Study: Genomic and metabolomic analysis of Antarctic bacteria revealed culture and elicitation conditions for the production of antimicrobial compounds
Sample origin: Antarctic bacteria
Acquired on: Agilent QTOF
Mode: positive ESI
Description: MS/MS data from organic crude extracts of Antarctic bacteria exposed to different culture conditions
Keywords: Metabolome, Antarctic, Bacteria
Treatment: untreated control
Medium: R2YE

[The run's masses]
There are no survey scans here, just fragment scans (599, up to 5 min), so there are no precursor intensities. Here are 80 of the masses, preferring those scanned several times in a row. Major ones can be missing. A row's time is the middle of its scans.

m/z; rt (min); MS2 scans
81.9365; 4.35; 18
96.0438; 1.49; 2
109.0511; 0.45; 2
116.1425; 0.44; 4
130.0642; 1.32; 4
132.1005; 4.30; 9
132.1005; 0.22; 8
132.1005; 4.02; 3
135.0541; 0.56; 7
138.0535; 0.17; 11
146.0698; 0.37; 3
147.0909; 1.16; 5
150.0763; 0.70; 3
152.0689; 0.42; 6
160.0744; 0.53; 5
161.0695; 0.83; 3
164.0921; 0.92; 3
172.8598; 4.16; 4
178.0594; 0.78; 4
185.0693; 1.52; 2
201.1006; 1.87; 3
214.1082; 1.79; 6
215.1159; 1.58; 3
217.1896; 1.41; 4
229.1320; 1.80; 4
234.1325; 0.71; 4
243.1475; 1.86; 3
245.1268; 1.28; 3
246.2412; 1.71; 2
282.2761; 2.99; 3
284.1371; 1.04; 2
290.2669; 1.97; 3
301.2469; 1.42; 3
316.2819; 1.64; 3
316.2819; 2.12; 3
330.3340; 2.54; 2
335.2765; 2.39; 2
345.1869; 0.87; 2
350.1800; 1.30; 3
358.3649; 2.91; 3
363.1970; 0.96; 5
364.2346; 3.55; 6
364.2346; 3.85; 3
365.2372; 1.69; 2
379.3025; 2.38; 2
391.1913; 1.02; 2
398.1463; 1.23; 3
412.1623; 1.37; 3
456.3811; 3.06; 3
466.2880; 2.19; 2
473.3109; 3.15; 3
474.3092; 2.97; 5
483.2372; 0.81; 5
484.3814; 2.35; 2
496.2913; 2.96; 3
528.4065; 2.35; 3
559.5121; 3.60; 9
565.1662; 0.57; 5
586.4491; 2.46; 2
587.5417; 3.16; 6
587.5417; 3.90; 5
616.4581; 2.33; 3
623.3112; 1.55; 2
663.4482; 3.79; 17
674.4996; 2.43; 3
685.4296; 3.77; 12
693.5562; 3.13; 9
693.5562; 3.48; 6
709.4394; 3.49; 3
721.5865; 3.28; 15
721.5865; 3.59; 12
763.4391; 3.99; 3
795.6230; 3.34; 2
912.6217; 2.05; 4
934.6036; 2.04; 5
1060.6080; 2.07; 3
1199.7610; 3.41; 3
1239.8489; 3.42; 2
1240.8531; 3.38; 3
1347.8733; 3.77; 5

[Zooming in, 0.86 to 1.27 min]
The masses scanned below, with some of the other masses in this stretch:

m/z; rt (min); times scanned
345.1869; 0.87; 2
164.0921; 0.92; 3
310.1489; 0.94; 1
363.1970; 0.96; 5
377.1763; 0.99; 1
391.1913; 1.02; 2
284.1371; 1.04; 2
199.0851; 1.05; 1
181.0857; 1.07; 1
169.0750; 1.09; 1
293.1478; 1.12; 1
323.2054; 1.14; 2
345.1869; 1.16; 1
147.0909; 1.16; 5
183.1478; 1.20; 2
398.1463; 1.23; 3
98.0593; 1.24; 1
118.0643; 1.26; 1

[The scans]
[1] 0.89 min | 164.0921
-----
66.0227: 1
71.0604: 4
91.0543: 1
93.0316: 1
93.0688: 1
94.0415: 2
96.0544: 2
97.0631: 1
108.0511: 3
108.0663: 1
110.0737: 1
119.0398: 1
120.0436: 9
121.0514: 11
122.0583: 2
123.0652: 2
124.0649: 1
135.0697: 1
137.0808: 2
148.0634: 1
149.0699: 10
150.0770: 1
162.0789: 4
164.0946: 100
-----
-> C7H9N5, seen as [M+H]+. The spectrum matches 6-dimethylaminopurine, CN(C)c1ncnc2[nH]cnc12 (MSI level 2). (Organoheterocyclic compounds > Imidazopyrimidines).
Peak assignments: 71.0604 C3H7N2+ loss of C4H3N3; 96.0544 C4H6N3+ loss of C3H4N2; 121.0514 C5H5N4+ loss of C2H5N; 123.0652 C5H7N4+ loss of C2H3N

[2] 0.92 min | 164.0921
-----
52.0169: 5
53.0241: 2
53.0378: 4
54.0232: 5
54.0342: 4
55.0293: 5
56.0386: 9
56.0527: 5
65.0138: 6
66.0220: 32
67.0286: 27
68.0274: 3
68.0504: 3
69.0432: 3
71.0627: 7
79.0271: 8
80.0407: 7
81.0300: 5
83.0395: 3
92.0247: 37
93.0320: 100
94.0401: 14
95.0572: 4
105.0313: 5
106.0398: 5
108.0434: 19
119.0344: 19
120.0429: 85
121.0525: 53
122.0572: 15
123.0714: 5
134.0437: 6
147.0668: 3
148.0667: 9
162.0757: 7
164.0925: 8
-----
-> C7H9N5, seen as [M+H]+; assigned to 6-dimethylaminopurine, CN(C)c1ncnc2nc[nH]c12. Estimated probability 0.92.
Structure candidates for C7H9N5 [M+H]+, most likely first: 6-dimethylaminopurine, CN(C)c1ncnc2nc[nH]c12: 92%; something else: 8%
Peak assignments: 52.0169 C3H2N+; 53.0378 C4H5+; 54.0342 C3H4N+; 55.0293 C2H3N2+; 65.0138 C3HN2+ loss of C4H9N3; 67.0286 C3H3N2+ loss of C4H7N3; 92.0247 C4H2N3+ loss of C3H8N2; 94.0401 C4H4N3+ loss of C3H6N2; 106.0398 C5H4N3+ loss of C2H6N2; 119.0344 C5H3N4+ loss of C2H7N; 164.0925 precursor

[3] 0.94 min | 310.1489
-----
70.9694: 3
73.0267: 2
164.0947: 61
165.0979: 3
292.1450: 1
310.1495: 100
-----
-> Tentative composition C13H20N5O4+. This scan alone may not settle the call. Estimated probability 0.79.

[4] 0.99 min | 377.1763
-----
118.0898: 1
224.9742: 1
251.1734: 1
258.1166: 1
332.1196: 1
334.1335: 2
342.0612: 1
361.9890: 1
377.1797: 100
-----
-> Tentative composition C22H22FN4O+. Estimated probability 0.62.
Structure candidates for C22H21FN4O [M+H]+, most likely first: Pruvanserin, N#Cc1c[nH]c2c(C(=O)N3CCN(CCc4ccc(F)cc4)CC3)cccc12: 15%; something else: 85%
Peak assignments: 332.1196 C20H15FN3O+ loss of C2H7N; 334.1335 C20H17FN3O+ loss of C2H5N; 377.1797 precursor

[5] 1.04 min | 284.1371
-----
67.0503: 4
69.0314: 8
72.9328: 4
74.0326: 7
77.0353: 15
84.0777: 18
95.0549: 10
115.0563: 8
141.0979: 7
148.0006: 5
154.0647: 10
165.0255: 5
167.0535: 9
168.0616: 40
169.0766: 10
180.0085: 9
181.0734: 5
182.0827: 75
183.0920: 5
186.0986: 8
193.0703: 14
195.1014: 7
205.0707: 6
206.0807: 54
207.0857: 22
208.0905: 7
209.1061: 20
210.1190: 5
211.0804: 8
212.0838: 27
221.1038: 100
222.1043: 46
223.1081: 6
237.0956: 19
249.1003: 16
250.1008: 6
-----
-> Tentative composition C16H18N3O2+. This scan alone may not settle the call. Much of the strong signal is not assigned to this ion.

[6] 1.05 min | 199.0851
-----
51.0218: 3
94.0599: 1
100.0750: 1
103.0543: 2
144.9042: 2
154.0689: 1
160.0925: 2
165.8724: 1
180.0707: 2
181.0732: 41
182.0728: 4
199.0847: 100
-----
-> Composition C12H11N2O+; not identified further. This scan alone may not settle the call.

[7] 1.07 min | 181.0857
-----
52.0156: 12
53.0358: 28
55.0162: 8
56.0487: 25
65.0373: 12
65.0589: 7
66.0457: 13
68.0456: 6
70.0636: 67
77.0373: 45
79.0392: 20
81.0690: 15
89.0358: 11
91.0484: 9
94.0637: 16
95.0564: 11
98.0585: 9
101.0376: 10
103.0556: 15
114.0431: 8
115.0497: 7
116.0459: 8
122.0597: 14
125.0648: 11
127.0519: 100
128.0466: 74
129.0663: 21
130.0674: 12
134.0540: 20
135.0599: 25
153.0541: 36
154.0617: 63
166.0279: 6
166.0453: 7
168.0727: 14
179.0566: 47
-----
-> Losses from the precursor: C2H4 to 153.0541. Small ions: 56.0487 C3H6N+, 55.0162 C3H3O+.

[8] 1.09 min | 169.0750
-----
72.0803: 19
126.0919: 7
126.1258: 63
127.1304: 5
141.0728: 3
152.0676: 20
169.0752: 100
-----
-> Composition C11H9N2+; not identified further. This scan alone may not settle the call.

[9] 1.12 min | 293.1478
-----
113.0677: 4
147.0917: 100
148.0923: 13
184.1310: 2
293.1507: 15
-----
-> Tentative composition C15H21N2O4+. Estimated probability 0.54.
Peak assignments: 147.0917 C9H11N2+; 293.1507 precursor

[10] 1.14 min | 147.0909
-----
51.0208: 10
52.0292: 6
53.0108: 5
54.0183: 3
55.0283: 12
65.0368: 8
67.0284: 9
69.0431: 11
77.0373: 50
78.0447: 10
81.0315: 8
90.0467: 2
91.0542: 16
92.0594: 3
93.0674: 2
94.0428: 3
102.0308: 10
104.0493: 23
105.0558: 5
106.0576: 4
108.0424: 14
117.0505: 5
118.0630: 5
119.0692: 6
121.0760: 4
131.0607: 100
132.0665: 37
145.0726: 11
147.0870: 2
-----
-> Tentative composition C9H11N2+. Estimated probability 0.80.
Peak assignments: 55.0283 C2H3N2+ loss of C7H8; 65.0368 C5H5+ loss of C4H6N2; 67.0284 C3H3N2+ loss of C6H8; 69.0431 C3H5N2+ loss of C6H6; 77.0373 C6H5+ loss of C3H6N2; 91.0542 C7H7+ loss of C2H4N2; 104.0493 C7H6N+ loss of C2H5N; 131.0607 C8H7N2+ loss of CH4

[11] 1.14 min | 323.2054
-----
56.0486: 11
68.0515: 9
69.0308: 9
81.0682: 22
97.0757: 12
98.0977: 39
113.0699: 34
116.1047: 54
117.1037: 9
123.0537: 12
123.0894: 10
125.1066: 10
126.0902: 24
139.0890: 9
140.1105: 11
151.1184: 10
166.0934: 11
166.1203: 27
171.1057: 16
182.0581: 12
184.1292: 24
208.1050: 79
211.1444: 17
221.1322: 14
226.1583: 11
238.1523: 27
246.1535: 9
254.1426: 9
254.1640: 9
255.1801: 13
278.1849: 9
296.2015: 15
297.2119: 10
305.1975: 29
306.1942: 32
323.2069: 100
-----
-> Losses from the precursor: CH3NO to 278.1849. Small ions: 98.0977 C6H12N+, 56.0486 C3H6N+.

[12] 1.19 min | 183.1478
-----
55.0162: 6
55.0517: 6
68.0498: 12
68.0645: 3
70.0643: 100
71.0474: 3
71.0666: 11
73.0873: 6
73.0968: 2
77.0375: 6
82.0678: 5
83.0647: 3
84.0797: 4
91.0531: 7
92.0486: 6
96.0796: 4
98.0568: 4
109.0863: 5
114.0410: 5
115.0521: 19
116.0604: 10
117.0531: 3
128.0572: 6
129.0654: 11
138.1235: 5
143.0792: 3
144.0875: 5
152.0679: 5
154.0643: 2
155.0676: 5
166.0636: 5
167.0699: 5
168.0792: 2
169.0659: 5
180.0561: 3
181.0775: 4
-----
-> Likely formula C10H18N2O ([M+H]+, ion C10H19N2O+). This scan alone may not settle the call. Estimated probability 0.82.
Peak assignments: 55.0162 C3H3O+; 68.0498 C4H6N+; 70.0643 C4H8N+; 77.0375 C6H5+; 84.0797 C5H10N+ loss of C5H9NO; 91.0531 C7H7+; 92.0486 C6H6N+; 96.0796 C6H10N+ loss of C4H9NO

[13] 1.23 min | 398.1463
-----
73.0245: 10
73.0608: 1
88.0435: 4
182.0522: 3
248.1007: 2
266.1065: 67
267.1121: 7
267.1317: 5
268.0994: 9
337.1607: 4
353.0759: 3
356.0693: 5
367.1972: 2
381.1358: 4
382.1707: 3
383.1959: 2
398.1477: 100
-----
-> Likely formula C16H23N5O5S ([M+H]+, ion C16H24N5O5S+). Estimated probability 0.79. Class: Purine nucleosides.
Structure candidates for C16H23N5O5S [M+H]+, most likely first: 2-Methylthioribosyl-trans-zeatin, CSc1nc(NCC=C(C)CO)c2ncn(C3OC(CO)C(O)C3O)c2n1: 15%; CSc1nc(NC(O)C=C(C)C)c2ncn(C3OC(CO)C(O)C3O)c2n1: 11%; something else: 74%
Peak assignments: 266.1065 C11H16N5OS+; 267.1317 C13H19N2O4+; 268.0994 C13H18NO3S+; 398.1477 precursor

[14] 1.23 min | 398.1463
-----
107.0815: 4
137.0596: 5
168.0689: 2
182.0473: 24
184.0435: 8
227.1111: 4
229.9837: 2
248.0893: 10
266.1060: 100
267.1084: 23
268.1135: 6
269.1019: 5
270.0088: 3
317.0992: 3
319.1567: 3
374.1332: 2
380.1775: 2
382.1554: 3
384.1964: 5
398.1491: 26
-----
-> [M+H]+ of C16H23N5O5S; best candidate, uncertain: 2-Methylthioribosyl-trans-zeatin, CSc1nc(NCC=C(C)CO)c2ncn(C3OC(CO)C(O)C3O)c2n1. Estimated probability 0.66.
Structure candidates for C16H23N5O5S [M+H]+, most likely first: 2-Methylthioribosyl-trans-zeatin, CSc1nc(NCC=C(C)CO)c2ncn(C3OC(CO)C(O)C3O)c2n1: 66%; something else: 34%
Peak assignments: 107.0815 C3H11N2O2+; 137.0596 C8H9O2+; 184.0435 C8H10NO2S+; 266.1060 C11H16N5OS+; 269.1019 C14H13N4O2+; 398.1491 precursor

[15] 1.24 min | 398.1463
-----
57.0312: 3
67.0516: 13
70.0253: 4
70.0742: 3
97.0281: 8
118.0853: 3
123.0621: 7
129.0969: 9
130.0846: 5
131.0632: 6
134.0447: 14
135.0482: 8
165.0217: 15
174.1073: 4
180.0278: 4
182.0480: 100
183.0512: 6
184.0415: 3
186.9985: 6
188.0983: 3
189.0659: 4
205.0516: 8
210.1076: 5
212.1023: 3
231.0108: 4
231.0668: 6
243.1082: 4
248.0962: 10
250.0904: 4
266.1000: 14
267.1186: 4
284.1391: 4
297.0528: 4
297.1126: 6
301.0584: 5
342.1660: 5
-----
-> Tentative composition C16H24N5O5S+. Estimated probability 0.64.
Structure candidates for C16H23N5O5S [M+H]+, most likely first: 2-Methylthioribosyl-trans-zeatin, CSc1nc(NCC=C(C)CO)c2ncn(C3OC(CO)C(O)C3O)c2n1: 22%; CSc1nc(NC(O)C=C(C)C)c2ncn(C3OC(CO)C(O)C3O)c2n1: 15%; CSc1nc(NC=CCCCO)c2ncn(C3OC(CO)C(O)C3O)c2n1: 5%; C=C(C)CC(O)Nc1nc(SC)nc2c1ncn2C1OC(CO)C(O)C1O: 3%; something else: 55%
Peak assignments: 97.0281 C5H5O2+; 131.0632 C5H11N2S+; 135.0482 C5H11O2S+; 180.0278 C8H6NO4+; 210.1076 C6H16N3O5+; 297.0528 C12H13N2O5S+; 301.0584 C10H13N4O5S+ loss of C6H11N

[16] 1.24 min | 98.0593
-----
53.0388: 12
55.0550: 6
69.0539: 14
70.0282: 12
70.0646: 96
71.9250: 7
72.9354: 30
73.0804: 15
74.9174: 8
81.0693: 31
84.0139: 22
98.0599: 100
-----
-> Likely formula C5H7NO ([M+H]+, ion C5H8NO+). This scan alone may not settle the call. Estimated probability 0.82.
Structure candidates, most likely first: 3,4-dihydro-2H-pyrrole-5-carbaldehyde, O=CC1=NCCC1 as [M+H]+: 11%; Proline, O=C(O)C1CCCN1 as [M+H-H2O]+: 6%; 5-methyl-6H-1,3-oxazine, CC1=CN=COC1 as [M+H]+: 3%; something else: 80%
Peak assignments: 53.0388 C4H5+ loss of CH3NO; 55.0550 C4H7+ loss of HNCO; 70.0282 C3H4NO+ loss of C2H4; 70.0646 C4H8N+ loss of CO; 98.0599 precursor

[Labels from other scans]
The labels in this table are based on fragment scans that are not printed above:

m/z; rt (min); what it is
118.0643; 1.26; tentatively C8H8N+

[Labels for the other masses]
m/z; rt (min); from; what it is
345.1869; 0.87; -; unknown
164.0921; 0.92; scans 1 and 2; putatively 6-dimethylaminopurine, C7H9N5 [M+H]+
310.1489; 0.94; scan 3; tentatively C13H20N5O4+
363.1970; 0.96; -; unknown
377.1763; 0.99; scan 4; tentatively C22H22FN4O+
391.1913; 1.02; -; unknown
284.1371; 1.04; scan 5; tentatively C16H18N3O2+ (the spectrum may be mixed)
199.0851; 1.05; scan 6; probably C12H11N2O+
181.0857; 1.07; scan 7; unknown
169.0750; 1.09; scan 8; probably C11H9N2+
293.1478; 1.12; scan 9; tentatively C15H21N2O4+
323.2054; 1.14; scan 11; unknown
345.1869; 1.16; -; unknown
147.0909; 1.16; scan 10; tentatively C9H11N2+
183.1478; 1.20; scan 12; probably C10H18N2O [M+H]+
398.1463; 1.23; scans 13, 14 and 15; tentatively 2-Methylthioribosyl-trans-zeatin, C16H23N5O5S [M+H]+
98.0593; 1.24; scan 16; probably C5H7NO [M+H]+